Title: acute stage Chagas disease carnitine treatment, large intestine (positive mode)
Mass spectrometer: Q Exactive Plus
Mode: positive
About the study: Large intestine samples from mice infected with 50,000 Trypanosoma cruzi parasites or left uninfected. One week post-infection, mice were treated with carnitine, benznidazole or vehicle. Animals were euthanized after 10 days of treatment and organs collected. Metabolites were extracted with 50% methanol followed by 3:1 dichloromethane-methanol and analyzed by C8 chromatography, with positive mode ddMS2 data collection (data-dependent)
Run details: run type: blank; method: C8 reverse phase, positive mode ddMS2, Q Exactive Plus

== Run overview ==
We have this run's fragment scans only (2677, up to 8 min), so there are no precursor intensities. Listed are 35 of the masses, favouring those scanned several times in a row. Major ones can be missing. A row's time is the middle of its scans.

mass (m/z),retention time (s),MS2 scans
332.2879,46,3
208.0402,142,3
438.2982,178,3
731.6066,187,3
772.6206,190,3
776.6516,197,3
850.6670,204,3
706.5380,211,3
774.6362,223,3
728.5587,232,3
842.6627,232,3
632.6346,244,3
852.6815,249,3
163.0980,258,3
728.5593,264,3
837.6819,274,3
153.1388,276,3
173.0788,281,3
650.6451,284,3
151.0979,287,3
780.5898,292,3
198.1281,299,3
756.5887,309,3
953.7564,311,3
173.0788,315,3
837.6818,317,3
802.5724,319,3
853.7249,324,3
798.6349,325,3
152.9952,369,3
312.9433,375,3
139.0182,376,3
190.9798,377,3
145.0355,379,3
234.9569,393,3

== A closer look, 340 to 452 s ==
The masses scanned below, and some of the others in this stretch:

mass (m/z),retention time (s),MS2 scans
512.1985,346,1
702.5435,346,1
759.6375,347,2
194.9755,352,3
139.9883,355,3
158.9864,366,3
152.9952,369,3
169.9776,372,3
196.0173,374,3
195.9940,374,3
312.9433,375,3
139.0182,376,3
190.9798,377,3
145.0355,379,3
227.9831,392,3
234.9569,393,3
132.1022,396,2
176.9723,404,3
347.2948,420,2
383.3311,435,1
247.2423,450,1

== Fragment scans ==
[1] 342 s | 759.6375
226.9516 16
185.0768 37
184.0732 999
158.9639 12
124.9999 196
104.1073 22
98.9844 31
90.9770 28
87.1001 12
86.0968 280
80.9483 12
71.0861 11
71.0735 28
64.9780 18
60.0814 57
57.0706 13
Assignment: [M+H]+ of SM 38:1;O2, C43H87N2O6P (rule-based lipid annotation).
Peak assignments: 184.0732 C5H15NO4P+ | 124.9999 C2H6O4P+ | 86.0968 C5H12N+ | 60.0814 C3H10N+

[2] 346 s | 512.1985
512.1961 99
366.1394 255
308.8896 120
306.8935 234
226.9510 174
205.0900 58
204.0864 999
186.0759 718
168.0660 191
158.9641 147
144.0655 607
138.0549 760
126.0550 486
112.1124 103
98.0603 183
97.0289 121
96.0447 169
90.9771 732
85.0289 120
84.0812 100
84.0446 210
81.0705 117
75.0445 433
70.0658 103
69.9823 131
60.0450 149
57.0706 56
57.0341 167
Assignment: Likely formula C20H35NO15 ([M+H-H2O]+, ion C20H34NO14+).
Ranked candidates for C20H35NO15 [M+H-H2O]+: Glycan Le-X Trisaccharide, CC(=O)NC1C(O)OC(CO)C(OC2OC(CO)C(O)C(O)C2O)C1OC1OC(C)C(O)C(O)C1O: 0.12 | globo-H, CC(=O)NC1C(O)OC(CO)C(O)C1OC1OC(CO)C(O)C(O)C1OC1OC(C)C(O)C(O)C1O: 0.06 | Glycan Le-A Trisaccharide, CC(=O)NC1C(O)OC(CO)C(OC2OC(C)C(O)C(O)C2O)C1OC1OC(CO)C(O)C(O)C1O: 0.03 | Glycan A-Trisaccharide, CC(=O)NC1C(OC2C(O)C(CO)OC(O)C2OC2OC(C)C(O)C(O)C2O)OC(CO)C(O)C1O: 0.03 | other: 0.76
Peak assignments: 512.1961 precursor | 366.1394 C14H24NO10+ | 204.0864 C8H14NO5+ | 186.0759 C8H12NO4+ | 168.0660 C8H10NO3+ | 144.0655 C6H10NO3+ | 138.0549 C7H8NO2+ | 126.0550 C6H8NO2+ | 112.1124 C7H14N+ | 98.0603 C5H8NO+ | 97.0289 C5H5O2+ | 96.0447 C5H6NO+ | 85.0289 C4H5O2+ | 84.0812 C5H10N+ | 84.0446 C4H6NO+ | 81.0705 C6H9+ | 75.0445 C3H7O2+ | 70.0658 C4H8N+ | 60.0450 C2H6NO+ | 57.0706 C4H9+ | 57.0341 C3H5O+

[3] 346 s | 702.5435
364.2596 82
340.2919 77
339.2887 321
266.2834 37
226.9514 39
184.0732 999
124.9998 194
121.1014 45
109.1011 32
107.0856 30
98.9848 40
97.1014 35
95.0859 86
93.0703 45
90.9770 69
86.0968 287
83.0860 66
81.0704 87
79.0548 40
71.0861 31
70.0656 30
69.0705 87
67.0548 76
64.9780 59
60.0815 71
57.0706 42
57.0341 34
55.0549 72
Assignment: Ion formula C39H77NO7P+; adduct and structure open.
Peak assignments: 184.0732 C5H15NO4P+ | 124.9998 C2H6O4P+ | 95.0859 C7H11+ | 93.0703 C7H9+ | 86.0968 C5H12N+ | 83.0860 C6H11+ | 81.0704 C6H9+ | 79.0548 C6H7+ | 69.0705 C5H9+ | 67.0548 C5H7+ | 60.0815 C3H10N+ | 57.0706 C4H9+ | 55.0549 C4H7+

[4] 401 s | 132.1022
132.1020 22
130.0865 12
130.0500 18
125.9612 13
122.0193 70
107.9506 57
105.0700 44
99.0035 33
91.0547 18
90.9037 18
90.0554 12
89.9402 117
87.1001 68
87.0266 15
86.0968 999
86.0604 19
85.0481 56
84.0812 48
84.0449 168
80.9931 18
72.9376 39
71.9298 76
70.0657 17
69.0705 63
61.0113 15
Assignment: Likely formula C6H13NO2 ([M+H]+, ion C6H14NO2+).
Ranked candidates for C6H13NO2 [M+H]+: Leucine, CC(C)CC(N)C(=O)O: 0.33 | Isoleucine, CCC(C)C(N)C(=O)O: 0.13 | other: 0.54
Peak assignments: 132.1020 precursor | 86.0968 C5H12N+ (CH2O2 lost) | 84.0812 C5H10N+ (CH4O2 lost) | 84.0449 C4H6NO+ | 69.0705 C5H9+ (CH5NO2 lost)

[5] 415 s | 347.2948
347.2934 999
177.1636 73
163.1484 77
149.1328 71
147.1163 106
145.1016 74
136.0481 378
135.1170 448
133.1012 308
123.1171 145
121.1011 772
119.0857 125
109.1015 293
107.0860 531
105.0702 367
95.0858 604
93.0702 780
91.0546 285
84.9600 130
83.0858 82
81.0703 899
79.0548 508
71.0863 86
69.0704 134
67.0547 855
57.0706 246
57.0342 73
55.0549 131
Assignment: Ion formula C23H39O2+; adduct and structure open.
Peak assignments: 347.2934 precursor | 177.1636 C13H21+ | 163.1484 C12H19+ | 149.1328 C11H17+ | 147.1163 C11H15+ | 145.1016 C11H13+ | 135.1170 C10H15+ | 133.1012 C10H13+ | 123.1171 C9H15+ | 119.0857 C9H11+ | 109.1015 C8H13+ | 107.0860 C8H11+ | 105.0702 C8H9+ | 95.0858 C7H11+ | 93.0702 C7H9+ | 91.0546 C7H7+ | 83.0858 C6H11+ | 81.0703 C6H9+ | 79.0548 C6H7+ | 71.0863 C5H11+ | 69.0704 C5H9+ | 67.0547 C5H7+ | 57.0706 C4H9+ | 57.0342 C3H5O+ | 55.0549 C4H7+

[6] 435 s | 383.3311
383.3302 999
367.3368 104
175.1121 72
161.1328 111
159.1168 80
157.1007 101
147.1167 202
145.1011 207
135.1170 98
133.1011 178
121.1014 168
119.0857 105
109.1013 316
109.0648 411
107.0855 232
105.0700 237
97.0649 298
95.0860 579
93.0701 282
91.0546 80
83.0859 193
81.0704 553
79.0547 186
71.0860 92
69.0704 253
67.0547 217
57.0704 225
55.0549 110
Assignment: Ion formula C27H43O+; adduct and structure open.
Peak assignments: 383.3302 precursor | 175.1121 C12H15O+ | 161.1328 C12H17+ | 159.1168 C12H15+ | 157.1007 C12H13+ | 147.1167 C11H15+ | 145.1011 C11H13+ | 135.1170 C10H15+ | 133.1011 C10H13+ | 119.0857 C9H11+ | 109.1013 C8H13+ | 109.0648 C7H9O+ | 107.0855 C8H11+ | 105.0700 C8H9+ | 97.0649 C6H9O+ | 95.0860 C7H11+ | 93.0701 C7H9+ | 91.0546 C7H7+ | 83.0859 C6H11+ | 81.0704 C6H9+ | 79.0547 C6H7+ | 71.0860 C5H11+ | 69.0704 C5H9+ | 67.0547 C5H7+ | 57.0704 C4H9+ | 55.0549 C4H7+

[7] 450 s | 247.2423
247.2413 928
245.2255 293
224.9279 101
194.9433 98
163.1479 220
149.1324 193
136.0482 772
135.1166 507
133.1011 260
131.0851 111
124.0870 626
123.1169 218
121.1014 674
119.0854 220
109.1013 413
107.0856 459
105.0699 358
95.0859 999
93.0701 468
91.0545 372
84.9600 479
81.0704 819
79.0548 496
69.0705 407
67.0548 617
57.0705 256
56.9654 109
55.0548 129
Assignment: Ion formula C18H31+; adduct and structure open.
Peak assignments: 247.2413 precursor | 163.1479 C12H19+ (C6H12 lost) | 149.1324 C11H17+ (C7H14 lost) | 135.1166 C10H15+ | 133.1011 C10H13+ | 123.1169 C9H15+ | 119.0854 C9H11+ | 109.1013 C8H13+ | 107.0856 C8H11+ | 105.0699 C8H9+ | 95.0859 C7H11+ | 93.0701 C7H9+ | 91.0545 C7H7+ | 81.0704 C6H9+ | 79.0548 C6H7+ | 69.0705 C5H9+ | 67.0548 C5H7+ | 57.0705 C4H9+ | 55.0548 C4H7+

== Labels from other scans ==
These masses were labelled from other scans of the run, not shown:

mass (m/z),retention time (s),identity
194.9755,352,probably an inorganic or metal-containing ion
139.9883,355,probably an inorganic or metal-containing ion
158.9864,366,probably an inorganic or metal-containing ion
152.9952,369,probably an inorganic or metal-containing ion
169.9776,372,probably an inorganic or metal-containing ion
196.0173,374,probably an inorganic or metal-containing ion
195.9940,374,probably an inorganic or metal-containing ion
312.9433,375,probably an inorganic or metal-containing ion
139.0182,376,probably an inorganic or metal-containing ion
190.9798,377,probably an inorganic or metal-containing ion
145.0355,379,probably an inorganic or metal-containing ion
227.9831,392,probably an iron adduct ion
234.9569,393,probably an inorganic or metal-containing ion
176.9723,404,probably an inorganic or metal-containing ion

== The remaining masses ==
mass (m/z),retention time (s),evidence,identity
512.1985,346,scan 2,probably C20H35NO15 [M+H-H2O]+
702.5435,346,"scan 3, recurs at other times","C39H77NO7P+ (perhaps background, or a peak's tail)"
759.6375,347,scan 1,"SM 38:1;O2, C43H87N2O6P [M+H]+"
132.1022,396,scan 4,probably C6H13NO2 [M+H]+
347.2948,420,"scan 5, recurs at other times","C23H39O2+ (perhaps background, or a peak's tail)"
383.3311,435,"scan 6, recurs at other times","C27H43O+ (perhaps background, or a peak's tail)"
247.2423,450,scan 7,C18H31+